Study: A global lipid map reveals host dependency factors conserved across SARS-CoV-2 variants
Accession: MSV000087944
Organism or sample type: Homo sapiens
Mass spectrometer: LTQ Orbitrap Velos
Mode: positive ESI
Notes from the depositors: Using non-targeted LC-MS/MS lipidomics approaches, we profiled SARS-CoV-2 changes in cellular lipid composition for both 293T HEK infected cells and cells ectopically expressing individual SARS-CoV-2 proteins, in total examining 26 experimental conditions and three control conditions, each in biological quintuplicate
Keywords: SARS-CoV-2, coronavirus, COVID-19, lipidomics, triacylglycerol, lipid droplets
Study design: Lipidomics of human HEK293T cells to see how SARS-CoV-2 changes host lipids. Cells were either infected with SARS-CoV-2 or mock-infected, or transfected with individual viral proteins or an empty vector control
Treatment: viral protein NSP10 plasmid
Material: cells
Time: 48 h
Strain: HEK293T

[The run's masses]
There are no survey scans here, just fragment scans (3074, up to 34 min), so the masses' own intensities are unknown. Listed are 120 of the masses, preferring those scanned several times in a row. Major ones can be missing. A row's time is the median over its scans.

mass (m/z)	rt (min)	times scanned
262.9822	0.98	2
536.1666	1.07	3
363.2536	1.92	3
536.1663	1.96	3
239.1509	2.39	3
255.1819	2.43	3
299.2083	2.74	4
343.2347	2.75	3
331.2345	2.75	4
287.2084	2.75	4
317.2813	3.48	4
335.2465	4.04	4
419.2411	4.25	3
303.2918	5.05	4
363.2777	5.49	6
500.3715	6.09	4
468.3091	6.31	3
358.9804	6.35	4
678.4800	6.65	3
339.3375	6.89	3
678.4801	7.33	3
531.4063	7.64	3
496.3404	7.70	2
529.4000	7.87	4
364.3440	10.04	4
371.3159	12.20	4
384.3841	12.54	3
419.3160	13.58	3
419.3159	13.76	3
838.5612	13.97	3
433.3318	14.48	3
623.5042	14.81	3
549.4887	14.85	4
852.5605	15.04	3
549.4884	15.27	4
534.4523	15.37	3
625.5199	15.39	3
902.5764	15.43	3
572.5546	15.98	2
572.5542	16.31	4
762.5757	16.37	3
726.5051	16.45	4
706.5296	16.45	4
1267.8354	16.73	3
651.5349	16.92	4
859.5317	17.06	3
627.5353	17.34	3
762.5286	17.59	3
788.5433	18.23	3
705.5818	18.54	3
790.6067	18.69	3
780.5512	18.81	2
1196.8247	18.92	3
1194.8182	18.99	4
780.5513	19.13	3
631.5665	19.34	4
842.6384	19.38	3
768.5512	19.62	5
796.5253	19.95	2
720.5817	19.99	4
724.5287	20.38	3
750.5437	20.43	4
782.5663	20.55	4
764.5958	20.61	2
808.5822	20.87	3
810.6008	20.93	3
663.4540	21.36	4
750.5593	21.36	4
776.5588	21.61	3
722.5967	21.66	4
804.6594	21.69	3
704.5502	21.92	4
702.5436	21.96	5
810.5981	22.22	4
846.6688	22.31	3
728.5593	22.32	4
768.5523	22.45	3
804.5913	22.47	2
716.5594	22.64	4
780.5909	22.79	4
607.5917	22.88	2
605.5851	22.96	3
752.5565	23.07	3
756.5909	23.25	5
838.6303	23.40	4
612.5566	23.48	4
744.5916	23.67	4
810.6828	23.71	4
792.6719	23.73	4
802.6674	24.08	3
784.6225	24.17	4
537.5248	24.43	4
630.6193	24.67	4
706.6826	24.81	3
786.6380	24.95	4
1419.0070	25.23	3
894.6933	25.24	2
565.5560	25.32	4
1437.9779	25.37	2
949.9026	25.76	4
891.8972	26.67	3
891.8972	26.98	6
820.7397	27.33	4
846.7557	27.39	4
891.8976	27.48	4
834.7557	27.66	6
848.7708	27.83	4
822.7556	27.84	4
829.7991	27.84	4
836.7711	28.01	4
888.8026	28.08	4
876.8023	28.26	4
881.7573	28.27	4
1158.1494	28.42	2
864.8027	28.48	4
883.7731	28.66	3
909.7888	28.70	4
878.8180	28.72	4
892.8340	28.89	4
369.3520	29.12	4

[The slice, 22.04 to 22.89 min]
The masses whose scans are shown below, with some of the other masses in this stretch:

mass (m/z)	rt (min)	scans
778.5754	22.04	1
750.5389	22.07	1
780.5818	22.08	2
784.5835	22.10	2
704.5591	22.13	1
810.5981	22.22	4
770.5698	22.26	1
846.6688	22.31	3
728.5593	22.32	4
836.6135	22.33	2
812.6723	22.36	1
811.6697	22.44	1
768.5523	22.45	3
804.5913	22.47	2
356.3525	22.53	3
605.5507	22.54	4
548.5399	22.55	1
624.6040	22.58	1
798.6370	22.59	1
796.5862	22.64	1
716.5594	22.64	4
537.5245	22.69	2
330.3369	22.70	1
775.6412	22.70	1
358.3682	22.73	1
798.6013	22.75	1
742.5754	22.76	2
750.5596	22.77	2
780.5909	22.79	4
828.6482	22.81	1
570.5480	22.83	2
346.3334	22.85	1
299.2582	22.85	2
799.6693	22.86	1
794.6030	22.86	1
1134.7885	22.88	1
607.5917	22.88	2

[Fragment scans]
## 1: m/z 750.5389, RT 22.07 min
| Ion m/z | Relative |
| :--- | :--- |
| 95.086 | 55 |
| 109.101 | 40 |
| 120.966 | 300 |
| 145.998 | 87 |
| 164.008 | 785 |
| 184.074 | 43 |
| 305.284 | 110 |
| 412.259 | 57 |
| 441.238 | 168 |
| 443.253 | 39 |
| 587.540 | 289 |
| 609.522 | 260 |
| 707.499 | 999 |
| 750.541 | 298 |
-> A weak lead: PE O-36:3, C41H78NO7P, [M+Na]+. Another ion of the same compound would help confirm this.
Peaks: 750.541: precursor; 707.499: C39H73NaO7P+ loss of C2H5N; 609.522: C39H70NaO3+; 441.238: C21H39NaO6P+; 412.259: C20H40NNaO4P+; 305.284: C21H37O+; 164.008: C2H8NNaO4P+; 145.998: C2H6NNaO3P+; 95.086: C7H11+

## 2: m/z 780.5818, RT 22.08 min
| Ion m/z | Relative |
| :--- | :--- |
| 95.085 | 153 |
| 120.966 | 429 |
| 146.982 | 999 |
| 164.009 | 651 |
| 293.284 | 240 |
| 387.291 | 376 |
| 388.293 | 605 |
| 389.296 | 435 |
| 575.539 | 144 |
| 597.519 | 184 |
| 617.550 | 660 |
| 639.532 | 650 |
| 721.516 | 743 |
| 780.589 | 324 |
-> Fragments with one fitting formula: 95.085 C7H11+. No confident formula. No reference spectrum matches.

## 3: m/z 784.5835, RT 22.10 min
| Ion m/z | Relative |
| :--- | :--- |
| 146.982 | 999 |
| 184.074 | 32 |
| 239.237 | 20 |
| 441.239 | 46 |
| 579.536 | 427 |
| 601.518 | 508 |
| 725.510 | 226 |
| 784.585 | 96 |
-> Best ion formula, uncertain: C42H84NNaO8P+. Class: Glycerophospholipids.
Peaks: 784.585: precursor; 725.510: C39H75NaO8P+ loss of C3H9N; 579.536: C37H71O4+; 441.239: C21H39NaO6P+; 146.982: C2H5NaO4P+

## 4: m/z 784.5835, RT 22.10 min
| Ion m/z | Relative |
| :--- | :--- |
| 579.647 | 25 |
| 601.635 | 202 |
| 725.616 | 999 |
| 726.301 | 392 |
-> Best ion formula, uncertain: C42H84NNaO8P+. This scan alone may not settle the call.

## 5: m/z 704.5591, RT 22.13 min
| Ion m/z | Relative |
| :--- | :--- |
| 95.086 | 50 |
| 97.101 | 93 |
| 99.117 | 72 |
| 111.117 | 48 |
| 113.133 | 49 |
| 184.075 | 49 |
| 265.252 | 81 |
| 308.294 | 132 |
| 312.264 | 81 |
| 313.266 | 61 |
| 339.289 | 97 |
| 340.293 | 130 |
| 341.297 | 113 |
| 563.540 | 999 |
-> Likely formula C39H78NO7P ([M+H]+, ion C39H79NO7P+).
Peaks: 563.540: C37H71O3+; 339.289: C21H39O3+; 308.294: C20H38NO+; 265.252: C18H33O+; 113.133: C8H17+; 111.117: C8H15+; 99.117: C7H15+; 97.101: C7H13+; 95.086: C7H11+

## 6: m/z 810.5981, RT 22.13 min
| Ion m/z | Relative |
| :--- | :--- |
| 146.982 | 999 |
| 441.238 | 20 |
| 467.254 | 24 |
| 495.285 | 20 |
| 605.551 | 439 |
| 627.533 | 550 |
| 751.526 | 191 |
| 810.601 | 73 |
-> The ion is C44H86NNaO8P+. This scan alone may not settle the call.
Peaks: 810.601: precursor; 751.526: C41H77NaO8P+ loss of C3H9N; 605.551: C39H73O4+; 146.982: C2H5NaO4P+

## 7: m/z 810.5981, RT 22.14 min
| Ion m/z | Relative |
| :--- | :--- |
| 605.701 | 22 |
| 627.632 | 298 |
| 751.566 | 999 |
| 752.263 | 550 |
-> The ion is C44H86NNaO8P+. This scan alone may not settle the call.
Peaks: 751.566: C44H80O7P+; 627.632: C43H81NO+•

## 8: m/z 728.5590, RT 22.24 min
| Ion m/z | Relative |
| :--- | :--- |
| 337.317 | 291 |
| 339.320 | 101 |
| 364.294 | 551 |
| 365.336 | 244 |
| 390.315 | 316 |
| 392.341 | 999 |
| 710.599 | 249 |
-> Best ion formula, uncertain: C41H79NO7P+. This scan alone may not settle the call.

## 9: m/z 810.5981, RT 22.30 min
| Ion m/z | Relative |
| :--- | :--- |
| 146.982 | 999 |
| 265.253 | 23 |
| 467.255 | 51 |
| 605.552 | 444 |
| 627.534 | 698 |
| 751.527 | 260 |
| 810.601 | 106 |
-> Best ion formula, uncertain: C44H86NNaO8P+. This scan alone may not settle the call.
Peaks: 810.601: precursor; 751.527: C41H77NaO8P+ loss of C3H9N; 605.552: C39H73O4+; 467.255: C23H41NaO6P+; 146.982: C2H5NaO4P+

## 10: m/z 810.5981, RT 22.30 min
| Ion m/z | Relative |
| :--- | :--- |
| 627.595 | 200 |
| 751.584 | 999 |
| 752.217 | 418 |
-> Best ion formula, uncertain: C44H86NNaO8P+. This scan alone may not settle the call.
Peaks: 627.595: C39H79O5+

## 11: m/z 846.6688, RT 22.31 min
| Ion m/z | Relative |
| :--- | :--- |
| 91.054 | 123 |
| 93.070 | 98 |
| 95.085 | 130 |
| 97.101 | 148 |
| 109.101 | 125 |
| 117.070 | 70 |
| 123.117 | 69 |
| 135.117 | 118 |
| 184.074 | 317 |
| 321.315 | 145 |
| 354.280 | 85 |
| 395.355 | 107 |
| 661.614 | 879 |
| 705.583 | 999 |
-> Fragments with one fitting formula: 135.117 C10H15+, 123.117 C9H15+, 117.070 C9H9+, 109.101 C8H13+, 97.101 C7H13+, 95.085 C7H11+, 93.070 C7H9+, 91.054 C7H7+. No confident formula. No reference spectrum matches.

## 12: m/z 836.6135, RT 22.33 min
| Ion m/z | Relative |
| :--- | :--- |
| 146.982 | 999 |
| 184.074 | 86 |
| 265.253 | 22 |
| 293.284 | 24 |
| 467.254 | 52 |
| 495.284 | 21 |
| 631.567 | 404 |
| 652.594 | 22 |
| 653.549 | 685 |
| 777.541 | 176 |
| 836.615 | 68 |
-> Likely formula C46H88NO8P ([M+Na]+, ion C46H88NNaO8P+). This scan alone may not settle the call.
Peaks: 836.615: precursor; 777.541: C43H79NaO8P+ loss of C3H9N; 631.567: C41H75O4+; 467.254: C23H41NaO6P+; 146.982: C2H5NaO4P+

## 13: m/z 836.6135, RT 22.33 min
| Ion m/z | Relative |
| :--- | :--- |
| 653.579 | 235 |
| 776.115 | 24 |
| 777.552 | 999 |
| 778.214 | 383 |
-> Best ion formula, uncertain: C46H88NNaO8P+. This scan alone may not settle the call. Much of the strong signal is not assigned to this ion.

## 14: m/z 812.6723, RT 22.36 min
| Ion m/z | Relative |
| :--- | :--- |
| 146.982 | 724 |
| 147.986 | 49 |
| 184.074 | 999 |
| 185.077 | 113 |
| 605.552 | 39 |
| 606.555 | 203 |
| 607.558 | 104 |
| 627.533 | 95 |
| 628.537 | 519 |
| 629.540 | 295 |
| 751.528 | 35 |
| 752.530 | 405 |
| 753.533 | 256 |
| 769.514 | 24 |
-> Best ion formula, uncertain: C47H92N2O6P+. What was isolated is the M+1 isotope of that ion.

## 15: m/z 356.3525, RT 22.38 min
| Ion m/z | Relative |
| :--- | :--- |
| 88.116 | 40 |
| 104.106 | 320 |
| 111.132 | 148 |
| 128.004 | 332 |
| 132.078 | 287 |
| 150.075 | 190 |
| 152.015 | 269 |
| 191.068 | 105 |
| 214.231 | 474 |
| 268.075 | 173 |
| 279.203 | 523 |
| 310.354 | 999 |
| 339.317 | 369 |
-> Best ion formula, uncertain: C22H46NO2+. Much of the strong signal is not assigned to this ion.

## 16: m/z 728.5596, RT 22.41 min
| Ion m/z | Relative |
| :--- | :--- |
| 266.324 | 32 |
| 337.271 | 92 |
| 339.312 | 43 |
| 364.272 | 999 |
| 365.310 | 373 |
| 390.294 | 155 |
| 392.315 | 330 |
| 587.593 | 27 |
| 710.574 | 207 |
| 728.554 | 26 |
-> The ion is C41H79NO7P+. This scan alone may not settle the call.

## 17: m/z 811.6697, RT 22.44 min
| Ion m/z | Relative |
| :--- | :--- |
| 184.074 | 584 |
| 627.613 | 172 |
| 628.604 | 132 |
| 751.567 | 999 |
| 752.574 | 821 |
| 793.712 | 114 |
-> sphingomyelin; SM 42:3;O2; C47H91N2O6P; [M+H]+.
Peaks: 628.604: C42H78NO2+; 184.074: C5H15NO4P+

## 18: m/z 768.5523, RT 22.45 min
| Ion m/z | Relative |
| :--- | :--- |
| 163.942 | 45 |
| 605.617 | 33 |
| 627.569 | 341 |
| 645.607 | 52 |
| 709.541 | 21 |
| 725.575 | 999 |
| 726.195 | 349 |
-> The ion is C41H80NNaO8P+. This scan alone may not settle the call.

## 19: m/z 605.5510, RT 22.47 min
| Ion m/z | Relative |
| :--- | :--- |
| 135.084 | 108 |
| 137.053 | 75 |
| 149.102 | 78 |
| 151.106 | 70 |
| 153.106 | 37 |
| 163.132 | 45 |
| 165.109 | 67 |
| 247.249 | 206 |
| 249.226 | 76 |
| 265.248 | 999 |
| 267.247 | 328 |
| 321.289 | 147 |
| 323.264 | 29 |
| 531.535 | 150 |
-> Best ion formula, uncertain: C39H73O4+. This scan alone may not settle the call. Much of the strong signal is not assigned to this ion.

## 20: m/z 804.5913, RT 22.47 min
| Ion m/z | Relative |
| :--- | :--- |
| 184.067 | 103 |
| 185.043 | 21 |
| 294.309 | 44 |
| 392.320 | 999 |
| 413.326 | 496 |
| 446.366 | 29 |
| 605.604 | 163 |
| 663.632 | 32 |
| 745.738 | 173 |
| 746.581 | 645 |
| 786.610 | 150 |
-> Best ion formula, uncertain: C47H83NO7P+. This scan alone may not settle the call.

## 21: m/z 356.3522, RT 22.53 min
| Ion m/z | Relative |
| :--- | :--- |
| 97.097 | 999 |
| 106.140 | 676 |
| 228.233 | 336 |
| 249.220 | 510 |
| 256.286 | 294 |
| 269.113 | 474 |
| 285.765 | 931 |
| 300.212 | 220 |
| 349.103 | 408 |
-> The ion is C22H46NO2+. Much of the strong signal is not assigned to this ion.

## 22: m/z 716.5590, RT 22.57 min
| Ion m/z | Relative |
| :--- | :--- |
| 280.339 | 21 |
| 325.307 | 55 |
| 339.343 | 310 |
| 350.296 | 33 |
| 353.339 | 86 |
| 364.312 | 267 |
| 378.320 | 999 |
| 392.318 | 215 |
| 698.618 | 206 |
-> Best ion formula, uncertain: C40H79NO7P+. This scan alone may not settle the call.

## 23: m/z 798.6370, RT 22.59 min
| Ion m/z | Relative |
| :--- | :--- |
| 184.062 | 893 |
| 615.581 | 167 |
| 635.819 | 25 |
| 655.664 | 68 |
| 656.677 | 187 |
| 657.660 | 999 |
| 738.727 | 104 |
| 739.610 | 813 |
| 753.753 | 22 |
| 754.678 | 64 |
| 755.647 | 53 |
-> Best ion formula, uncertain: C46H89NO7P+. This scan alone may not settle the call.

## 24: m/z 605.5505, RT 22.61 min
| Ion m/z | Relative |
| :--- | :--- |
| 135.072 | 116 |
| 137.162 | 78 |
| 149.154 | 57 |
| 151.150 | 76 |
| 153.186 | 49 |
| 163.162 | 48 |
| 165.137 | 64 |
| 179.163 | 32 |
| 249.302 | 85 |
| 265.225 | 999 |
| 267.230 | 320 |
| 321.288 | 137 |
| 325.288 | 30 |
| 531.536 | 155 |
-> The ion is C39H73O4+. This scan alone may not settle the call. Much of the strong signal is not assigned to this ion.

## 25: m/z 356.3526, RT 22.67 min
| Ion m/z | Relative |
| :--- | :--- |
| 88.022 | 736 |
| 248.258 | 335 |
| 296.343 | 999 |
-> The ion is C22H46NO2+.

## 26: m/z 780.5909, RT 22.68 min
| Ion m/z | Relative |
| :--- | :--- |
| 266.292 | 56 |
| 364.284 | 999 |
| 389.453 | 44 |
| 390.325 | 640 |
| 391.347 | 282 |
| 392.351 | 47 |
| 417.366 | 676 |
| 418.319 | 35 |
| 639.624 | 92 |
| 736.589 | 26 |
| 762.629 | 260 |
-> Likely the lipid PE 40:3 (C45H84NO8P, [M+H-H2O]+).
Peaks: 364.284: C22H38NO3+

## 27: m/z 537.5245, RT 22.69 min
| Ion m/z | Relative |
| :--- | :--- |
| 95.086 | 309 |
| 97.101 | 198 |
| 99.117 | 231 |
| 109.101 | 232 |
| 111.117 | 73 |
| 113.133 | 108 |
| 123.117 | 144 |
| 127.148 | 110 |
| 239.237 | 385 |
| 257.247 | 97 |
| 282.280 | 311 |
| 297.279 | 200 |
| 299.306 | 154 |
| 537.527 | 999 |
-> Fragments with one fitting formula: 127.148 C9H19+, 123.117 C9H15+, 113.133 C8H17+, 111.117 C8H15+, 109.101 C8H13+, 99.117 C7H15+, 97.101 C7H13+, 95.086 C7H11+. No confident formula. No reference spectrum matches.

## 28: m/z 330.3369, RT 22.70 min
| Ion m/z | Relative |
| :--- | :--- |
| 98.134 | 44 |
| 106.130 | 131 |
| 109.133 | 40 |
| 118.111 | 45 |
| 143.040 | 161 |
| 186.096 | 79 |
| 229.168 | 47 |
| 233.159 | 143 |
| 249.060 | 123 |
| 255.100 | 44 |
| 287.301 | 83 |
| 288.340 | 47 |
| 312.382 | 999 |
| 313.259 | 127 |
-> Best ion formula, uncertain: C20H44NO2+. Much of the strong signal is not assigned to this ion.

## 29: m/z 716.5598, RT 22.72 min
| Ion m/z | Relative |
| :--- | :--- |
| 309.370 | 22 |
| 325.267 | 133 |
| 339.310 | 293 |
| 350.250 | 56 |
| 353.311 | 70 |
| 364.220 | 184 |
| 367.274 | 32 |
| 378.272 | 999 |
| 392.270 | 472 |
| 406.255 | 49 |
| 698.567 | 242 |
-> Best ion formula, uncertain: C40H79NO7P+. This scan alone may not settle the call.

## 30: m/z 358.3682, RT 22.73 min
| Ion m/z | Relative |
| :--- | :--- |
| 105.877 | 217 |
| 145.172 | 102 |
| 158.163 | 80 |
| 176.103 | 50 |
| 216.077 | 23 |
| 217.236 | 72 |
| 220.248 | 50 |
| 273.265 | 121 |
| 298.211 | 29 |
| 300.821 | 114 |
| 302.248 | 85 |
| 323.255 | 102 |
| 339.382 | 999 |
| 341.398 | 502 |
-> The ion is C22H48NO2+.

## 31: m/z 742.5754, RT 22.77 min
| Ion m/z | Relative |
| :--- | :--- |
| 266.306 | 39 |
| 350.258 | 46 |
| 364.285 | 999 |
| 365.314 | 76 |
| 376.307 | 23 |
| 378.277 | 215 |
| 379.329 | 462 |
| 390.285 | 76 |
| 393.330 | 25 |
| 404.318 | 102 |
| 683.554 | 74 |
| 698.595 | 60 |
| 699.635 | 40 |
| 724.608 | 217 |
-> Best ion formula, uncertain: C42H81NO7P+.
Peaks: 404.318: C25H42NO3+; 378.277: C19H41NO4P+; 364.285: C22H38NO3+

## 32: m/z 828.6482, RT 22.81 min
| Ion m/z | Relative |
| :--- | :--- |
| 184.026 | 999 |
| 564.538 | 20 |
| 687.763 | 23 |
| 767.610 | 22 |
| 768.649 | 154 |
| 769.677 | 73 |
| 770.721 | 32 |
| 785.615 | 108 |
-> Best ion formula, uncertain: C47H91NO8P+. This scan alone may not settle the call.

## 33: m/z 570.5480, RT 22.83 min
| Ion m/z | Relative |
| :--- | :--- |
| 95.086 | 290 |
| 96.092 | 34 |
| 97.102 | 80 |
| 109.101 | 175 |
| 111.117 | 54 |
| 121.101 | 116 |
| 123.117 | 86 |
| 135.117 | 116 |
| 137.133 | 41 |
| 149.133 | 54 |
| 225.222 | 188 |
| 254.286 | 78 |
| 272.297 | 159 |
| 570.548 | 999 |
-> Fragments with one fitting formula: 149.133 C11H17+, 137.133 C10H17+, 135.117 C10H15+, 123.117 C9H15+, 121.101 C9H13+, 111.117 C8H15+, 109.101 C8H13+, 97.102 C7H13+, 95.086 C7H11+. Candidate ion formulas, none certain: C35H72NO4+ 0.18. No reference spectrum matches.

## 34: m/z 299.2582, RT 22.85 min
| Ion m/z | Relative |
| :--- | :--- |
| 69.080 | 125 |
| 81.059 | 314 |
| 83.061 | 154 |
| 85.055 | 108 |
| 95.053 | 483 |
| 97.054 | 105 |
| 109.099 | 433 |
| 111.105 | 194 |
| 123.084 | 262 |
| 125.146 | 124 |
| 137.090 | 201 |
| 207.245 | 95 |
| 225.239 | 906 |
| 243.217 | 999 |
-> Best ion formula, uncertain: C18H35O3+. Much of the strong signal is not assigned to this ion.

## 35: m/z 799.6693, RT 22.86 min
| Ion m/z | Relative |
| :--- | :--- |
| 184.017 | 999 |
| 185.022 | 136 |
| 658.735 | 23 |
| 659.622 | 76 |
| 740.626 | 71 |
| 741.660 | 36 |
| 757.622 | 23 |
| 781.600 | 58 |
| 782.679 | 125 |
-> Best ion formula, uncertain: C46H92N2O6P+. This scan alone may not settle the call.

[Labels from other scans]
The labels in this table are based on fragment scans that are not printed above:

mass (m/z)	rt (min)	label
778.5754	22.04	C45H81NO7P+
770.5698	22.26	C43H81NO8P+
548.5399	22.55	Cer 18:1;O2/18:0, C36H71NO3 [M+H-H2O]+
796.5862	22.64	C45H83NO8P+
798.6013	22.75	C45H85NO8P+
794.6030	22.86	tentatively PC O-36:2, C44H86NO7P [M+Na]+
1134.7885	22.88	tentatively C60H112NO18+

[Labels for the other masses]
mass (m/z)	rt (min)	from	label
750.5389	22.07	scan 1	tentatively PE O-36:3, C41H78NO7P [M+Na]+
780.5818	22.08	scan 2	no label
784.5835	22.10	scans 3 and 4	tentatively C42H84NNaO8P+
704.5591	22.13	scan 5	probably C39H78NO7P [M+H]+
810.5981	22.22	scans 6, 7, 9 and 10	probably C44H86NNaO8P+
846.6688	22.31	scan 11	no label
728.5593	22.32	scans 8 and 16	tentatively C41H79NO7P+
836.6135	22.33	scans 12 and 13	probably C46H88NO8P [M+Na]+
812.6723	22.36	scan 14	perhaps an isotope peak of C47H92N2O6P+
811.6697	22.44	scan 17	SM 42:3;O2, C47H91N2O6P [M+H]+
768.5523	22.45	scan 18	probably C41H80NNaO8P+
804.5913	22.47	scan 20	tentatively C47H83NO7P+
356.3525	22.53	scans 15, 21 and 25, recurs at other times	tentatively C22H46NO2+ (the spectrum may be mixed) (perhaps background, or a peak's tail)
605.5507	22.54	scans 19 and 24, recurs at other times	tentatively C39H73O4+ (the spectrum may be mixed) (perhaps background, or a peak's tail)
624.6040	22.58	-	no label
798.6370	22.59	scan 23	tentatively C46H89NO7P+
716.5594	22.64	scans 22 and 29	tentatively C40H79NO7P+
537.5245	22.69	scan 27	no label
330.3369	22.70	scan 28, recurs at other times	tentatively C20H44NO2+ (the spectrum may be mixed) (perhaps background, or a peak's tail)
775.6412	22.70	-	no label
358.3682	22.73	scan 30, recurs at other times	probably C22H48NO2+ (perhaps background, or a peak's tail)
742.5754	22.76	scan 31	tentatively C42H81NO7P+
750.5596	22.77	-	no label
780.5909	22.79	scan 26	likely PE 40:3, C45H84NO8P [M+H-H2O]+
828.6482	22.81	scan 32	tentatively C47H91NO8P+
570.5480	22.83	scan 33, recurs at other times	no label (perhaps background, or a peak's tail)
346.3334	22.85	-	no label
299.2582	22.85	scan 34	tentatively C18H35O3+ (the spectrum may be mixed)
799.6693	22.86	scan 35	tentatively C46H92N2O6P+
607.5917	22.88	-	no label